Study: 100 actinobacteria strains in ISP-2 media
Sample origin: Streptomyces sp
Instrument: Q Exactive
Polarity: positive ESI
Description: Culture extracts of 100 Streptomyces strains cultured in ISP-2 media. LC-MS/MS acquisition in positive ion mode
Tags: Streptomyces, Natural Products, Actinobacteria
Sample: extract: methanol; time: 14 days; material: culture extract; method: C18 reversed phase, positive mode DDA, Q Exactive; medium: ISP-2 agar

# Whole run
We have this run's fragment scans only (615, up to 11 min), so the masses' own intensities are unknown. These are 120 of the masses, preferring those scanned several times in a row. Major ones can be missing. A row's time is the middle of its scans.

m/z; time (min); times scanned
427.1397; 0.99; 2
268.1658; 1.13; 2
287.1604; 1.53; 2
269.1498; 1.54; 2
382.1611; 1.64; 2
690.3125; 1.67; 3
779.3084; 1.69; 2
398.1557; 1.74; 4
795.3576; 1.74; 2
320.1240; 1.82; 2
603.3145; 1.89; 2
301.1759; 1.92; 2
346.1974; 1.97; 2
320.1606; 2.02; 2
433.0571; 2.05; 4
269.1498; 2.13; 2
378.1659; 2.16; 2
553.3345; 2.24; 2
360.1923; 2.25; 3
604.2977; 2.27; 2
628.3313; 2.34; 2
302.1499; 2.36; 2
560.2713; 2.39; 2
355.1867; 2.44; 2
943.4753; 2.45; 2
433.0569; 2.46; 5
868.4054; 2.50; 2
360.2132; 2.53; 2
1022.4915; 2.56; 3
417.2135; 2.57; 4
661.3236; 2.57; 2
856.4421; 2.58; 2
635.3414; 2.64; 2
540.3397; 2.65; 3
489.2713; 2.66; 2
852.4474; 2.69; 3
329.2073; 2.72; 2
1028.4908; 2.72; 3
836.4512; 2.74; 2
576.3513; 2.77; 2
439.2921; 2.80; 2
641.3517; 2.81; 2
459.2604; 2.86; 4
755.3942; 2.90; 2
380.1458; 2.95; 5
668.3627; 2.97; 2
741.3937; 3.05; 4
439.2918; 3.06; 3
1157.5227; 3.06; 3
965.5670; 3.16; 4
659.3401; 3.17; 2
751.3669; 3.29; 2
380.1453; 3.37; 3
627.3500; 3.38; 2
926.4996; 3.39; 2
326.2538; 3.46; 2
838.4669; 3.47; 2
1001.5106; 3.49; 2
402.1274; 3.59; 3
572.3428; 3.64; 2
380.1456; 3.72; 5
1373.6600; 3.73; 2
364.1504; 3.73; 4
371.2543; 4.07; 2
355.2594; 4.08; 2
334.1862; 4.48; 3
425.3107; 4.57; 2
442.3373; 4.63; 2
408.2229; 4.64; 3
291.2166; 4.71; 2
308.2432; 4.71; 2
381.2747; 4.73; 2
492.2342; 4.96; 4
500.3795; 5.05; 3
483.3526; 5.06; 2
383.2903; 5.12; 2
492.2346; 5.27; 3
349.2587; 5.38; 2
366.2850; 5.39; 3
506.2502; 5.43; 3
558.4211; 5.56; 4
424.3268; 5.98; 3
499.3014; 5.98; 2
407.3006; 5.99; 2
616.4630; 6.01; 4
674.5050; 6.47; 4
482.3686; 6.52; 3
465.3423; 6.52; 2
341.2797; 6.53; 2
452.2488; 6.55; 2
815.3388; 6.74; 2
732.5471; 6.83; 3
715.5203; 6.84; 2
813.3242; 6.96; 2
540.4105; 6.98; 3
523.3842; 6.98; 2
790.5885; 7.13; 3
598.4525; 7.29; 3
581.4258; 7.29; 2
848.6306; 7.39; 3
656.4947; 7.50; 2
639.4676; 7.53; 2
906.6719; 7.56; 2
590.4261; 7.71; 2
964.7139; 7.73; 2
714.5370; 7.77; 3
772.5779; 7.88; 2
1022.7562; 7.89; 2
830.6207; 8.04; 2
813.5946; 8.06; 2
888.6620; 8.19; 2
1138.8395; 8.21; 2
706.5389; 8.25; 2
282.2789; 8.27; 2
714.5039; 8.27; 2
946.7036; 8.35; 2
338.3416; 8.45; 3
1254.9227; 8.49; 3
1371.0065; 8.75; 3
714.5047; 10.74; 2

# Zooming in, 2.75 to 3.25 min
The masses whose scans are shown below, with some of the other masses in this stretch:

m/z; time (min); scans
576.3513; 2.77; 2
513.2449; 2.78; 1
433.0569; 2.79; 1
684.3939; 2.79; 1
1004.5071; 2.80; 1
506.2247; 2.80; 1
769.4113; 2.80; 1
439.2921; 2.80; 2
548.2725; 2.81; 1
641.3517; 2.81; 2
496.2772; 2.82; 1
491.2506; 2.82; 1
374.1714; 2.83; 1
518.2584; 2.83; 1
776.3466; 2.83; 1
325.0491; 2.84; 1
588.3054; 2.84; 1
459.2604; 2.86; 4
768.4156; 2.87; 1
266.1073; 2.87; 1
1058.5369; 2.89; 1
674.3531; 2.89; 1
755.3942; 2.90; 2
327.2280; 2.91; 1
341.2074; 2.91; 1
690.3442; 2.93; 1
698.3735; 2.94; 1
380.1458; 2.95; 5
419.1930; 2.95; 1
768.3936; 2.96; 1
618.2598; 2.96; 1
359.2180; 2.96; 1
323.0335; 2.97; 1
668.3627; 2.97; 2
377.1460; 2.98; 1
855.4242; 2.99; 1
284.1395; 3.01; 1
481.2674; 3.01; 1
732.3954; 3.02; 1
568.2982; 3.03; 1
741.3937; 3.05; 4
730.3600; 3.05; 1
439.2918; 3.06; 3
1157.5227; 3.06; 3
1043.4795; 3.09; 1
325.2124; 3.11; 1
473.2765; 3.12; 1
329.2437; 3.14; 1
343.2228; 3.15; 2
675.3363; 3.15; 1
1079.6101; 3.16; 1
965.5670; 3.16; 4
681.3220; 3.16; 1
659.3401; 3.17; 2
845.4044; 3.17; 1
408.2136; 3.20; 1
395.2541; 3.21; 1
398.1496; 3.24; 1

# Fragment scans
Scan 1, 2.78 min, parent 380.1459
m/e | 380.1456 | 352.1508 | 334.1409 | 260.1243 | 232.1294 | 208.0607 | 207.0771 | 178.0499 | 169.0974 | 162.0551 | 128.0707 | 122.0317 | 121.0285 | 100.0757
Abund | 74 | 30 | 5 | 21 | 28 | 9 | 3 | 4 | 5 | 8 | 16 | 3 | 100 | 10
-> Ion C17H22N3O7+, likely [M+H]+ of C17H21N3O7; structure open. Likely class: Carboxylic acids and derivatives.
Chance of each structure for C17H21N3O7 [M+H]+:
O=CN(O)CCCCC(NC(=O)C1COC(c2ccccc2O)=N1)C(=O)O (in silico) (0.19)
none of these (0.81)
Annotated peaks:
380.1456 = C17H22N3O7+ (precursor)
352.1508 = C16H22N3O6+
334.1409 = C16H20N3O5+
260.1243 = C10H18N3O5+
232.1294 = C9H18N3O4+
208.0607 = C10H10NO4+
178.0499 = C9H8NO3+
169.0974 = C8H13N2O2+
162.0551 = C9H8NO2+
128.0707 = C6H10NO2+
121.0285 = C7H5O2+
100.0757 = C5H10NO+

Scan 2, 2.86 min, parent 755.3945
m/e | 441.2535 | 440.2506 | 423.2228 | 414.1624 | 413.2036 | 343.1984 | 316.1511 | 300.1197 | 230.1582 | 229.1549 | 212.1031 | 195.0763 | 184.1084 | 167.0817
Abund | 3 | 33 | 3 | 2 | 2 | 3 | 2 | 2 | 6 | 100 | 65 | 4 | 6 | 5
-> Ion C33H55N8O12+, likely [M+H]+ of C33H54N8O12; structure open.
Annotated peaks:
229.1549 = C11H21N2O3+
212.1031 = C9H14N3O3+
184.1084 = C8H14N3O2+
167.0817 = C8H11N2O2+

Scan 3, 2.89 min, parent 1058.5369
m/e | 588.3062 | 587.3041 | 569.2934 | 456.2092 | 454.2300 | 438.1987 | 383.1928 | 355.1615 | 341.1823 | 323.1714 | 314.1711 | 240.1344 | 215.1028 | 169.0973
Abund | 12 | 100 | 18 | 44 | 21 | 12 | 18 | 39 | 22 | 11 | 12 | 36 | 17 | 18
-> Small ions: 169.0973 C8H13N2O2+. Formula: undetermined. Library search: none.

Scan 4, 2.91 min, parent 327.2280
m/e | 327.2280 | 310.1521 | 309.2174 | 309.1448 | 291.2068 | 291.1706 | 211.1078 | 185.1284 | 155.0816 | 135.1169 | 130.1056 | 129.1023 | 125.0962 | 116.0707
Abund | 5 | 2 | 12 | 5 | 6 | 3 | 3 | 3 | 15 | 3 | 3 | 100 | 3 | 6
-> Ion C17H31N2O4+, likely [M+H]+ of C17H30N2O4; structure open.
Annotated peaks:
327.2280 = C17H31N2O4+ (precursor)
309.2174 = C17H29N2O3+
291.2068 = C17H27N2O2+
155.0816 = C7H11N2O2+
129.1023 = C6H13N2O+
116.0707 = C5H10NO2+

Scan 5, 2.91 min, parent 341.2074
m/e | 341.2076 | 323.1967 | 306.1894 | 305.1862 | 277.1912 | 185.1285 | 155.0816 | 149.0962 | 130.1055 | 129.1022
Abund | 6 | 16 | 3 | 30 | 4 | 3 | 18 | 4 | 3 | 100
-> The ion is C17H29N2O5+.
Annotated peaks:
341.2076 = C17H29N2O5+ (precursor)
323.1967 = C17H27N2O4+
305.1862 = C17H25N2O3+
155.0816 = C7H11N2O2+
129.1022 = C6H13N2O+

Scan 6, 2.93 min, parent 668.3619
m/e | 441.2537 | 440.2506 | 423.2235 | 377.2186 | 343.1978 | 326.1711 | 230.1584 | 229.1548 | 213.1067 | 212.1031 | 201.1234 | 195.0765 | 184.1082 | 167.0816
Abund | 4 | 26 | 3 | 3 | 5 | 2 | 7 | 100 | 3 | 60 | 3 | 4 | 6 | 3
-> Ion C30H50N7O10+, likely [M+H]+ of C30H49N7O10; structure open.
Annotated peaks:
229.1548 = C11H21N2O3+
212.1031 = C9H14N3O3+
195.0765 = C9H11N2O3+
184.1082 = C8H14N3O2+

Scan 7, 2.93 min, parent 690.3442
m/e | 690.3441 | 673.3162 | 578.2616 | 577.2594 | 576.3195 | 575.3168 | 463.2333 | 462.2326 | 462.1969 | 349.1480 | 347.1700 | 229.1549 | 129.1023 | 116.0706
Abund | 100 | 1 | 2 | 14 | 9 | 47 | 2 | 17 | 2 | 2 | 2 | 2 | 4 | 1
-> Appears at about the same time as scan 6, and the two masses fit one molecule, C30H49N7O10, as [M+H]+ there and [M+Na]+ here. That would make the ion C30H49N7NaO10+.
Annotated peaks:
690.3441 = C30H49N7NaO10+ (precursor)
129.1023 = C6H13N2O+

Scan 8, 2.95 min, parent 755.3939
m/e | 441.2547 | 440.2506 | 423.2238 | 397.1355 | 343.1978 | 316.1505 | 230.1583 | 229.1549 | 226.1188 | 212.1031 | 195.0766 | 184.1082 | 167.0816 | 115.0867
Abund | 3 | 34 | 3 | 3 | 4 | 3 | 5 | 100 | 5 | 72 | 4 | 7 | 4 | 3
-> Ion C33H55N8O12+, likely [M+H]+ of C33H54N8O12; structure open.
Annotated peaks:
229.1549 = C11H21N2O3+
226.1188 = C10H16N3O3+
212.1031 = C9H14N3O3+
184.1082 = C8H14N3O2+
167.0816 = C8H11N2O2+

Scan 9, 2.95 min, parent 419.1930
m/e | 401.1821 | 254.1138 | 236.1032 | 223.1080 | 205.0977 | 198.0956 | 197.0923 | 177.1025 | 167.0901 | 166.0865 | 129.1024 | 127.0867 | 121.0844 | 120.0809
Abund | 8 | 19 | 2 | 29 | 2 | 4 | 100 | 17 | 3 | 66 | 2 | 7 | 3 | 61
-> Ion C20H27N4O6+, likely [M+H]+ of C20H26N4O6; structure open.
Annotated peaks:
401.1821 = C20H25N4O5+
254.1138 = C11H16N3O4+
223.1080 = C11H15N2O3+
197.0923 = C9H13N2O3+
177.1025 = C10H13N2O+
166.0865 = C9H12NO2+
127.0867 = C6H11N2O+
120.0809 = C8H10N+

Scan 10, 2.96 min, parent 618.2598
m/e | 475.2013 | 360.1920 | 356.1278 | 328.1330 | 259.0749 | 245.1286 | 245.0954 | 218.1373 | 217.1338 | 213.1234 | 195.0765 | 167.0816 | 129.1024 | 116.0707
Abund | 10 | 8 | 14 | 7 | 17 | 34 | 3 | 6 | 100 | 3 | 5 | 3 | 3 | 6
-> Ion C29H40N5O8S+, likely [M+H]+ of C29H39N5O8S; structure open.
Chance of each structure for C29H39N5O8S [M+H]+:
CS(=O)CCC(NC(=O)C1CCC(=O)N1)C(=O)N1CCCC1C(=O)NC(Cc1ccccc1)C(=O)N1CCCC1C(=O)O (in silico) (0.14)
none of these (0.86)
Annotated peaks:
475.2013 = C23H31N4O5S+
356.1278 = C15H22N3O5S+
245.1286 = C14H17N2O2+
217.1338 = C13H17N2O+
195.0765 = C9H11N2O3+
116.0707 = C5H10NO2+

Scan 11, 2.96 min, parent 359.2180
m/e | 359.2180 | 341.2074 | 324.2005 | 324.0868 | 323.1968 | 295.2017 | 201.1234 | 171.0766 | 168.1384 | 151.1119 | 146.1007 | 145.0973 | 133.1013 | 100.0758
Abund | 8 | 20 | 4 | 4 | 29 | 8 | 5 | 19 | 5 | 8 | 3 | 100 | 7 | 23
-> Ion C17H31N2O6+, likely [M+H]+ of C17H30N2O6; structure open.
Annotated peaks:
359.2180 = C17H31N2O6+ (precursor)
341.2074 = C17H29N2O5+
323.1968 = C17H27N2O4+
295.2017 = C16H27N2O3+
201.1234 = C9H17N2O3+
171.0766 = C7H11N2O3+
168.1384 = C10H18NO+
151.1119 = C10H15O+
145.0973 = C6H13N2O2+
133.1013 = C10H13+
100.0758 = C5H10NO+

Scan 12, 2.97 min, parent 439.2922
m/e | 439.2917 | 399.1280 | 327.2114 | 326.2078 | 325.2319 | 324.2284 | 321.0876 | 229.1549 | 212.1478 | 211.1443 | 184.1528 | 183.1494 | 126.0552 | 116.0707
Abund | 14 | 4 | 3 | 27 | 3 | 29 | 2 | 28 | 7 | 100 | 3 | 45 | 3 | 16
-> Ion C22H39N4O5+, likely [M+H]+ of C22H38N4O5; structure open.
Chance of each structure for C22H38N4O5 [M+H]+:
CC(C)CC(N)C(=O)N1CCCC1C(=O)NC(CC(C)C)C(=O)N1CCCC1C(=O)O (in silico) (0.07)
CCC(C)C(N)C(=O)N1CCCC1C(=O)NC(CC(C)C)C(=O)N1CCCC1C(=O)O (in silico) (0.04)
CCC(C)C(NC(=O)C1CCCN1C(=O)C(N)CC(C)C)C(=O)N1CCCC1C(=O)O (in silico) (0.03)
none of these (0.86)
Annotated peaks:
439.2917 = C22H39N4O5+ (precursor)
326.2078 = C16H28N3O4+
324.2284 = C17H30N3O3+
229.1549 = C11H21N2O3+
211.1443 = C11H19N2O2+
183.1494 = C10H19N2O+
116.0707 = C5H10NO2+

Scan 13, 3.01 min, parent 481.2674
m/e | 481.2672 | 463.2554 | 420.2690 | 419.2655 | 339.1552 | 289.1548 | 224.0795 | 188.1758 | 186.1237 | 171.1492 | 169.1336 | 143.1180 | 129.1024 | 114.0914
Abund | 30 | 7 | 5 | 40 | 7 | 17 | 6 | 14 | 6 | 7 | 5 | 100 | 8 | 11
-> Small ions: 143.1180 C7H15N2O+, 129.1024 C6H13N2O+, 114.0914 C6H12NO+. Formula: undetermined. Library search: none.

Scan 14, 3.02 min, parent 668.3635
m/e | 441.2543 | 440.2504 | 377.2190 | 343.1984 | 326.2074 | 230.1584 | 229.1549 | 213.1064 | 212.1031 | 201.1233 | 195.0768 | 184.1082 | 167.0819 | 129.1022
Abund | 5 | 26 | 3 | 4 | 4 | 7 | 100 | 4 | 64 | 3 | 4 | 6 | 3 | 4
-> Ion C30H50N7O10+, likely [M+H]+ of C30H49N7O10; structure open.
Annotated peaks:
343.1984 = C15H27N4O5+
229.1549 = C11H21N2O3+
212.1031 = C9H14N3O3+
195.0768 = C9H11N2O3+
184.1082 = C8H14N3O2+

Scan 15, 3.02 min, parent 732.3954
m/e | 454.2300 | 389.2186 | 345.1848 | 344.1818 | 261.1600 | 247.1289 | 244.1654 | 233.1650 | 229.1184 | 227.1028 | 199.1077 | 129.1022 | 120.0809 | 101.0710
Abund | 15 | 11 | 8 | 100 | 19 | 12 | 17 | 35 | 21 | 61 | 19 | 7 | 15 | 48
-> Ion C35H54N7O10+, likely [M+H]+ of C35H53N7O10; structure open.
Annotated peaks:
454.2300 = C20H32N5O7+
261.1600 = C15H21N2O2+
244.1654 = C11H22N3O3+
233.1650 = C14H21N2O+
199.1077 = C9H15N2O3+
129.1022 = C6H13N2O+
120.0809 = C8H10N+
101.0710 = C4H9N2O+

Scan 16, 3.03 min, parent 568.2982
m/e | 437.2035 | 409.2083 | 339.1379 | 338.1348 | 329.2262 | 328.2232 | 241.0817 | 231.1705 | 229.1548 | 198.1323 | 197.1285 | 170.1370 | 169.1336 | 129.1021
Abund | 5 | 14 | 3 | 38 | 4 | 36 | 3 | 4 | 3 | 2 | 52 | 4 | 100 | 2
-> Ion C26H42N5O9+, likely [M+H]+ of C26H41N5O9; structure open. Likely class: Polypeptides.
Chance of each structure for C26H41N5O9 [M+H]+:
CC(C)CC(NC(=O)C(NC(=O)C1CCCN1C(=O)C(CCC(=O)O)NC(=O)C1CCC(=O)N1)C(C)C)C(=O)O (in silico) (0.08)
CCC(C)C(NC(=O)C(NC(=O)C1CCCN1C(=O)C(CCC(=O)O)NC(=O)C1CCC(=O)N1)C(C)C)C(=O)O (in silico) (0.03)
none of these (0.89)
Annotated peaks:
437.2035 = C20H29N4O7+
409.2083 = C19H29N4O6+
338.1348 = C15H20N3O6+
328.2232 = C16H30N3O4+
231.1705 = C11H23N2O3+
197.1285 = C10H17N2O2+
169.1336 = C9H17N2O+

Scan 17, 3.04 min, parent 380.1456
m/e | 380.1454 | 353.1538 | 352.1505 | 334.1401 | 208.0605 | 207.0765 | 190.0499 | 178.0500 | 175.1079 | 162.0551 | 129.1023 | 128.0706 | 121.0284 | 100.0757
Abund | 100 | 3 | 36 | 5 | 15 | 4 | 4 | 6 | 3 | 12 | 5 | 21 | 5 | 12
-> Ion C17H22N3O7+, likely [M+H]+ of C17H21N3O7; structure open.
Chance of each structure for C17H21N3O7 [M+H]+:
O=CN(O)CCCCC(NC(=O)C1COC(c2ccccc2O)=N1)C(=O)O (in silico) (0.10)
none of these (0.90)
Annotated peaks:
380.1454 = C17H22N3O7+ (precursor)
352.1505 = C16H22N3O6+
334.1401 = C16H20N3O5+
208.0605 = C10H10NO4+
207.0765 = C10H11N2O3+
190.0499 = C10H8NO3+
178.0500 = C9H8NO3+
175.1079 = C7H15N2O3+
162.0551 = C9H8NO2+
129.1023 = C6H13N2O+
128.0706 = C6H10NO2+
121.0284 = C7H5O2+
100.0757 = C5H10NO+

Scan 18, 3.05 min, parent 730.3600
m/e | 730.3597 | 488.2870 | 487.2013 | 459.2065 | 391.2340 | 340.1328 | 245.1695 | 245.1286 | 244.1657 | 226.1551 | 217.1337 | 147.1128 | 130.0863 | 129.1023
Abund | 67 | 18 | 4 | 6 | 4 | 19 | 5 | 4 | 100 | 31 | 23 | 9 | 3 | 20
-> Ion C35H52N7O8S+, likely [M+H]+ of C35H51N7O8S; structure open.
Annotated peaks:
730.3597 = C35H52N7O8S+ (precursor)
487.2013 = C24H31N4O5S+
245.1286 = C14H17N2O2+
244.1657 = C11H22N3O3+
226.1551 = C11H20N3O2+
217.1337 = C13H17N2O+
147.1128 = C6H15N2O2+
129.1023 = C6H13N2O+

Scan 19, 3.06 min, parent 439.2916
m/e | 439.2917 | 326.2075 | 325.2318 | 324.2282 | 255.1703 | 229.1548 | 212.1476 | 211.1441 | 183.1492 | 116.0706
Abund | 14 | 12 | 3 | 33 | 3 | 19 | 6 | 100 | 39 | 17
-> Ion C22H39N4O5+, likely [M+H]+ of C22H38N4O5; structure open.
Chance of each structure for C22H38N4O5 [M+H]+:
CC(C)CC(N)C(=O)N1CCCC1C(=O)NC(CC(C)C)C(=O)N1CCCC1C(=O)O (in silico) (0.07)
CCC(C)C(N)C(=O)N1CCCC1C(=O)NC(CC(C)C)C(=O)N1CCCC1C(=O)O (in silico) (0.04)
CCC(C)C(NC(=O)C1CCCN1C(=O)C(N)CC(C)C)C(=O)N1CCCC1C(=O)O (in silico) (0.03)
none of these (0.86)
Annotated peaks:
439.2917 = C22H39N4O5+ (precursor)
326.2075 = C16H28N3O4+
324.2282 = C17H30N3O3+
229.1548 = C11H21N2O3+
211.1441 = C11H19N2O2+
183.1492 = C10H19N2O+
116.0706 = C5H10NO2+

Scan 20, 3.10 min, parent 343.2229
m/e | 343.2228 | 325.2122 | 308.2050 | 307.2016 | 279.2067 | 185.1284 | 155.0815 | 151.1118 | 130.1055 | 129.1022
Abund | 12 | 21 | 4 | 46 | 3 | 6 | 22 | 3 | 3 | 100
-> Tentatively CC(C)C=CC(O)C(O)C(O)C(C)C(=O)NC1CCCCNC1=O or a related isomer (C17H30N2O5, [M+H]+). Likely class: Carboxylic acids and derivatives.
Chance of each structure for C17H30N2O5 [M+H]+:
CC(C)C=CC(O)C(O)C(O)C(C)C(=O)NC1CCCCNC1=O (0.40)
none of these (0.60)
Annotated peaks:
343.2228 = C17H31N2O5+ (precursor)
325.2122 = C17H29N2O4+
307.2016 = C17H27N2O3+
185.1284 = C9H17N2O2+
155.0815 = C7H11N2O2+
129.1022 = C6H13N2O+

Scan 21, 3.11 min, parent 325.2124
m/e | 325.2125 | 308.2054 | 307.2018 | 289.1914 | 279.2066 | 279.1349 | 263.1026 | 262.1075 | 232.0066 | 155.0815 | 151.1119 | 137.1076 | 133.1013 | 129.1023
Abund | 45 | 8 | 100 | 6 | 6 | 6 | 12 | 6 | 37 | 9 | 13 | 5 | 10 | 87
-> Comes out with scan 20, and together they fit one molecule, C17H30N2O5, as [M+H]+ there and [M+H-H2O]+ here. That would make the ion C17H29N2O4+.
Annotated peaks:
325.2125 = C17H29N2O4+ (precursor)
307.2018 = C17H27N2O3+
289.1914 = C17H25N2O2+
279.2066 = C16H27N2O2+
155.0815 = C7H11N2O2+
151.1119 = C10H15O+
137.1076 = C8H13N2+
133.1013 = C10H13+
129.1023 = C6H13N2O+

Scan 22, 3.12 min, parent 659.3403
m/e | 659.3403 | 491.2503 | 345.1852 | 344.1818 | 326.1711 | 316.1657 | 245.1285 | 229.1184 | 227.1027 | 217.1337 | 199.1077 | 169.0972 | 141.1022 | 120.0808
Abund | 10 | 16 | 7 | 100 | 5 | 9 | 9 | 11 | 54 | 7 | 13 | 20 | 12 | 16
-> Ion C32H47N6O9+, likely [M+H]+ of C32H46N6O9; structure open.
Chance of each structure for C32H46N6O9 [M+H]+:
CC(N)C(=O)N1CCCC1C(=O)NC(Cc1ccccc1)C(=O)N1CCCC1C(=O)NC(CCC(=O)O)C(=O)NC(C(=O)O)C(C)C (in silico) (0.23)
none of these (0.77)
Annotated peaks:
659.3403 = C32H47N6O9+ (precursor)
491.2503 = C24H35N4O7+
344.1818 = C15H26N3O6+
326.1711 = C15H24N3O5+
316.1657 = C17H22N3O3+
245.1285 = C14H17N2O2+
217.1337 = C13H17N2O+
199.1077 = C9H15N2O3+
169.0972 = C8H13N2O2+
141.1022 = C7H13N2O+
120.0808 = C8H10N+

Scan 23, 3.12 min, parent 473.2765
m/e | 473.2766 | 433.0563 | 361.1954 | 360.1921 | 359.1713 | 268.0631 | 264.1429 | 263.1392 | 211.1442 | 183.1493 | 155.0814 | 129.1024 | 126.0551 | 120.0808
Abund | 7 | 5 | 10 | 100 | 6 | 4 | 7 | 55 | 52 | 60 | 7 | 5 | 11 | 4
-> Ion C25H37N4O5+, likely [M+H]+ of C25H36N4O5; structure open.
Chance of each structure for C25H36N4O5 [M+H]+:
CCC(C)C(N)C(=O)N1CCCC1C(=O)N1CCCC1C(=O)NC(Cc1ccccc1)C(=O)O (in silico) (0.06)
CC(C)CC(N)C(=O)N1CCCC1C(=O)N1CCCC1C(=O)NC(Cc1ccccc1)C(=O)O (in silico) (0.05)
none of these (0.89)
Annotated peaks:
473.2766 = C25H37N4O5+ (precursor)
360.1921 = C19H26N3O4+
359.1713 = C18H23N4O4+
263.1392 = C14H19N2O3+
211.1442 = C11H19N2O2+
183.1493 = C10H19N2O+
155.0814 = C7H11N2O2+
129.1024 = C6H13N2O+
126.0551 = C6H8NO2+
120.0808 = C8H10N+

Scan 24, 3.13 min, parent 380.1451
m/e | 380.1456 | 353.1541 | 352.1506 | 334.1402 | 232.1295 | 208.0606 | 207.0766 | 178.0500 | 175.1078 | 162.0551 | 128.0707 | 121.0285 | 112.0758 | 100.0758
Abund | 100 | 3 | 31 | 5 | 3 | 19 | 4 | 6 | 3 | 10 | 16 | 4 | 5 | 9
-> Ion C17H22N3O7+, likely [M+H]+ of C17H21N3O7; structure open.
Chance of each structure for C17H21N3O7 [M+H]+:
O=CN(O)CCCCC(NC(=O)C1COC(c2ccccc2O)=N1)C(=O)O (in silico) (0.10)
none of these (0.90)
Annotated peaks:
380.1456 = C17H22N3O7+ (precursor)
352.1506 = C16H22N3O6+
334.1402 = C16H20N3O5+
232.1295 = C9H18N3O4+
208.0606 = C10H10NO4+
207.0766 = C10H11N2O3+
178.0500 = C9H8NO3+
175.1078 = C7H15N2O3+
162.0551 = C9H8NO2+
128.0707 = C6H10NO2+
121.0285 = C7H5O2+
112.0758 = C6H10NO+
100.0758 = C5H10NO+

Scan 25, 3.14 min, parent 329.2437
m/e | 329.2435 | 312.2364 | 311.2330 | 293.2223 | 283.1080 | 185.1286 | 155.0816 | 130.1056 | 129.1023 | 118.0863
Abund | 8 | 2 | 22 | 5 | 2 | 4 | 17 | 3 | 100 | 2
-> Ion C17H33N2O4+, likely [M+H]+ of C17H32N2O4; structure open.
Annotated peaks:
329.2435 = C17H33N2O4+ (precursor)
311.2330 = C17H31N2O3+
293.2223 = C17H29N2O2+
155.0816 = C7H11N2O2+
129.1023 = C6H13N2O+

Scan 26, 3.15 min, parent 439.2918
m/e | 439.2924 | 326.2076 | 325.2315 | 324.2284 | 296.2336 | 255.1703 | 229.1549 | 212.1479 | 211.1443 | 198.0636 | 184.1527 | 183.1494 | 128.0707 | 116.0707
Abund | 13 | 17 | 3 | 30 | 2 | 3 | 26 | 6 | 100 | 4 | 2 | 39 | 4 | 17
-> Ion C22H39N4O5+, likely [M+H]+ of C22H38N4O5; structure open.
Chance of each structure for C22H38N4O5 [M+H]+:
CC(C)CC(N)C(=O)N1CCCC1C(=O)NC(CC(C)C)C(=O)N1CCCC1C(=O)O (in silico) (0.07)
CCC(C)C(N)C(=O)N1CCCC1C(=O)NC(CC(C)C)C(=O)N1CCCC1C(=O)O (in silico) (0.04)
CCC(C)C(NC(=O)C1CCCN1C(=O)C(N)CC(C)C)C(=O)N1CCCC1C(=O)O (in silico) (0.03)
none of these (0.86)
Annotated peaks:
439.2924 = C22H39N4O5+ (precursor)
326.2076 = C16H28N3O4+
324.2284 = C17H30N3O3+
229.1549 = C11H21N2O3+
211.1443 = C11H19N2O2+
183.1494 = C10H19N2O+
128.0707 = C6H10NO2+
116.0707 = C5H10NO2+

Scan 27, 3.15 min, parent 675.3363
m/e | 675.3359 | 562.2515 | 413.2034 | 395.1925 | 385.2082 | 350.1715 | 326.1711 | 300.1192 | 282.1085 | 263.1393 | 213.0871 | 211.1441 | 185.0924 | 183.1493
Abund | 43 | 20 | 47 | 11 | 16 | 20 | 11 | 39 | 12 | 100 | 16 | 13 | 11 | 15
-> Ion C32H47N6O10+, likely [M+H]+ of C32H46N6O10; structure open. Likely class: Peptidomimetics.
Annotated peaks:
675.3359 = C32H47N6O10+ (precursor)
562.2515 = C26H36N5O9+
413.2034 = C18H29N4O7+
350.1715 = C17H24N3O5+
326.1711 = C15H24N3O5+
300.1192 = C12H18N3O6+
282.1085 = C12H16N3O5+
263.1393 = C14H19N2O3+
213.0871 = C9H13N2O4+
211.1441 = C11H19N2O2+
185.0924 = C8H13N2O3+
183.1493 = C10H19N2O+

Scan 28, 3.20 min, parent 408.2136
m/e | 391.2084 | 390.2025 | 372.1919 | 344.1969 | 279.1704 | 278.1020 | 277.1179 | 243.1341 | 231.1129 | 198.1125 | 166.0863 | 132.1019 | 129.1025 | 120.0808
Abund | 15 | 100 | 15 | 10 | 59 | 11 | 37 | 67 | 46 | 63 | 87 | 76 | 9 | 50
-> Ion C20H30N3O6+, likely [M+H]+ of C20H29N3O6; structure open. Likely class: Carboxylic acids and derivatives.
Chance of each structure for C20H29N3O6 [M+H]+:
CC(C)CC(NC(=O)CCC(N)C(=O)NC(Cc1ccccc1)C(=O)O)C(=O)O (in silico) (0.09)
CCC(C)C(NC(=O)CCC(N)C(=O)O)C(=O)NC(Cc1ccccc1)C(=O)O (0.06)
none of these (0.85)
Annotated peaks:
390.2025 = C20H28N3O5+
372.1919 = C20H26N3O4+
344.1969 = C19H26N3O3+
279.1704 = C15H23N2O3+
278.1020 = C14H16NO5+
277.1179 = C14H17N2O4+
243.1341 = C11H19N2O4+
231.1129 = C13H15N2O2+
198.1125 = C10H16NO3+
166.0863 = C9H12NO2+
132.1019 = C6H14NO2+
129.1025 = C6H13N2O+
120.0808 = C8H10N+

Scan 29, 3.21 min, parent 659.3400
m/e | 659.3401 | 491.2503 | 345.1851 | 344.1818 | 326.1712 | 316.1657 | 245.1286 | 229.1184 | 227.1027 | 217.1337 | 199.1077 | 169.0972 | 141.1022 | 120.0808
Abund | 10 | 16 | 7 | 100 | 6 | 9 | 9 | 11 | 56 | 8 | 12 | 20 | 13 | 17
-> Ion C32H47N6O9+, likely [M+H]+ of C32H46N6O9; structure open.
Chance of each structure for C32H46N6O9 [M+H]+:
CC(N)C(=O)N1CCCC1C(=O)NC(Cc1ccccc1)C(=O)N1CCCC1C(=O)NC(CCC(=O)O)C(=O)NC(C(=O)O)C(C)C (in silico) (0.23)
none of these (0.77)
Annotated peaks:
659.3401 = C32H47N6O9+ (precursor)
491.2503 = C24H35N4O7+
344.1818 = C15H26N3O6+
326.1712 = C15H24N3O5+
316.1657 = C17H22N3O3+
245.1286 = C14H17N2O2+
217.1337 = C13H17N2O+
199.1077 = C9H15N2O3+
169.0972 = C8H13N2O2+
141.1022 = C7H13N2O+
120.0808 = C8H10N+

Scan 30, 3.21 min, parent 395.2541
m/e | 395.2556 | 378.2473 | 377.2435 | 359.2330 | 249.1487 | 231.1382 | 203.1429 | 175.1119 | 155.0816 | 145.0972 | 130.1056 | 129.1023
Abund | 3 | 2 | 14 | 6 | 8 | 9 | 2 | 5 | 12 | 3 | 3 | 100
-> Ion C21H35N2O5+, likely [M+H]+ of C21H34N2O5; structure open.
Chance of each structure for C21H34N2O5 [M+H]+:
CC(=CC(=O)NC(CCCCN)C(=O)O)CCC1(O)C(C)=CC(=O)CC1(C)C (0.18)
none of these (0.82)
Annotated peaks:
395.2556 = C21H35N2O5+ (precursor)
377.2435 = C21H33N2O4+
359.2330 = C21H31N2O3+
249.1487 = C15H21O3+
231.1382 = C15H19O2+
175.1119 = C12H15O+
155.0816 = C7H11N2O2+
129.1023 = C6H13N2O+

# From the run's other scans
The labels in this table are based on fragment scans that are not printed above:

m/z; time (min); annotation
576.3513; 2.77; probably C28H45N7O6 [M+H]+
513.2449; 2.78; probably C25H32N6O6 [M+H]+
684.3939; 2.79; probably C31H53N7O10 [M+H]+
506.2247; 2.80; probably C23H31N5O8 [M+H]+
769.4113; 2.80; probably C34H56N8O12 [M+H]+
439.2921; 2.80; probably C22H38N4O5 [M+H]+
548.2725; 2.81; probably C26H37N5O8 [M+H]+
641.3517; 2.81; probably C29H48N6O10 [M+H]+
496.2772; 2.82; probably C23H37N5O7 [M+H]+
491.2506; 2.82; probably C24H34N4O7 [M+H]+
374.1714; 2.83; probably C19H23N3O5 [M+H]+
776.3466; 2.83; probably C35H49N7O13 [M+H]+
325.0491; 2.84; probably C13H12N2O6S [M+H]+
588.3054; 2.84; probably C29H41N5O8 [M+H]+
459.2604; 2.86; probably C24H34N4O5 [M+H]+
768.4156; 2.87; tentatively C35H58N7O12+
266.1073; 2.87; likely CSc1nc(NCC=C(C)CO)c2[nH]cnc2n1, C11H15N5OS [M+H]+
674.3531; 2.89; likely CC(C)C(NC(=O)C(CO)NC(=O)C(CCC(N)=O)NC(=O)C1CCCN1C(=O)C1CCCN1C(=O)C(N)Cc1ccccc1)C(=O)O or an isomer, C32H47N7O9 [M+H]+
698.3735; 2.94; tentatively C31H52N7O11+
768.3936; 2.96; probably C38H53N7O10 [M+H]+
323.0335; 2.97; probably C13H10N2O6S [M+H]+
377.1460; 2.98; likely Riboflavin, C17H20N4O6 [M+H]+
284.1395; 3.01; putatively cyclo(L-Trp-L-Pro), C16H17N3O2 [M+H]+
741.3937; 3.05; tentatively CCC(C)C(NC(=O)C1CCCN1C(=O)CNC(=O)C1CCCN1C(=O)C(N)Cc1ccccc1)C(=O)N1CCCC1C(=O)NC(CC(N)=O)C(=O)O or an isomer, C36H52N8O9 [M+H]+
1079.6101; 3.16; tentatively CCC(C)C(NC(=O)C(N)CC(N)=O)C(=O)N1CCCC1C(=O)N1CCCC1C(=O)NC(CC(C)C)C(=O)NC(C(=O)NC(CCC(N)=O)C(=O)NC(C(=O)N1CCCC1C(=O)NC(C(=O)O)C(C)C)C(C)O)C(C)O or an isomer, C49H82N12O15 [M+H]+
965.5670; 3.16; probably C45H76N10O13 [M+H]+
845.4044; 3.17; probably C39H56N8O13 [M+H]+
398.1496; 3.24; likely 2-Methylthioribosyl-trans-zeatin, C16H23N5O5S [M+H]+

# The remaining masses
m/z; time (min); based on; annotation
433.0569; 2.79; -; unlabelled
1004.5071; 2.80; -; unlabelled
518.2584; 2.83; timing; probably [M+Na]+ of the molecule that gives 496.2772 (C23H37N5O7)
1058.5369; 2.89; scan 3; unlabelled
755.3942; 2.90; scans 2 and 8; probably C33H54N8O12 [M+H]+
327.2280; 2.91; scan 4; probably C17H30N2O4 [M+H]+
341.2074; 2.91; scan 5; C17H29N2O5+
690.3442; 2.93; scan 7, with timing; probably [M+Na]+ of the molecule that gives 668.3627 (C30H49N7O10)
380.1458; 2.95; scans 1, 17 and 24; probably C17H21N3O7 [M+H]+
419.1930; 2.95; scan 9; probably C20H26N4O6 [M+H]+
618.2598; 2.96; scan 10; probably C29H39N5O8S [M+H]+
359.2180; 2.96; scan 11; probably C17H30N2O6 [M+H]+
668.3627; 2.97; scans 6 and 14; probably C30H49N7O10 [M+H]+
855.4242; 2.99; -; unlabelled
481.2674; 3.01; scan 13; unlabelled
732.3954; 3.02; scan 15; probably C35H53N7O10 [M+H]+
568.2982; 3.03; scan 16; probably C26H41N5O9 [M+H]+
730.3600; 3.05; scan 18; probably C35H51N7O8S [M+H]+
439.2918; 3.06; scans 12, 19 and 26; probably C22H38N4O5 [M+H]+
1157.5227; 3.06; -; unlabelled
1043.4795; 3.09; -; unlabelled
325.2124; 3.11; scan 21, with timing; probably [M+H-H2O]+ of the molecule that gives 343.2228 (tentatively CC(C)C=CC(O)C(O)C(O)C(C)C(=O)NC1CCCCNC1=O or an isomer)
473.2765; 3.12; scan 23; probably C25H36N4O5 [M+H]+
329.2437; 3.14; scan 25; probably C17H32N2O4 [M+H]+
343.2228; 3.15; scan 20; tentatively CC(C)C=CC(O)C(O)C(O)C(C)C(=O)NC1CCCCNC1=O or an isomer, C17H30N2O5 [M+H]+
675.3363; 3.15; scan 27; probably C32H46N6O10 [M+H]+
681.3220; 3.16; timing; probably [M+Na]+ of the molecule that gives 659.3401 (C32H46N6O9)
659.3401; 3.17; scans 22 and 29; probably C32H46N6O9 [M+H]+
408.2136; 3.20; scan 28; probably C20H29N3O6 [M+H]+
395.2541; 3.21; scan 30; probably C21H34N2O5 [M+H]+

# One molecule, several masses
- At 2.82 min, 2 masses probably come from one molecule, C23H37N5O7: 496.2772 [M+H]+ and 518.2584 [M+Na]+.
- At 2.97 min, 2 masses probably come from one molecule, C30H49N7O10: 668.3627 [M+H]+ and 690.3442 [M+Na]+.
- At 3.15 min, 2 masses probably come from one molecule, tentatively CC(C)C=CC(O)C(O)C(O)C(C)C(=O)NC1CCCCNC1=O or an isomer (C17H30N2O5): 343.2228 [M+H]+ and 325.2124 [M+H-H2O]+.
- At 3.17 min, 2 masses probably come from one molecule, C32H46N6O9: 659.3401 [M+H]+ and 681.3220 [M+Na]+.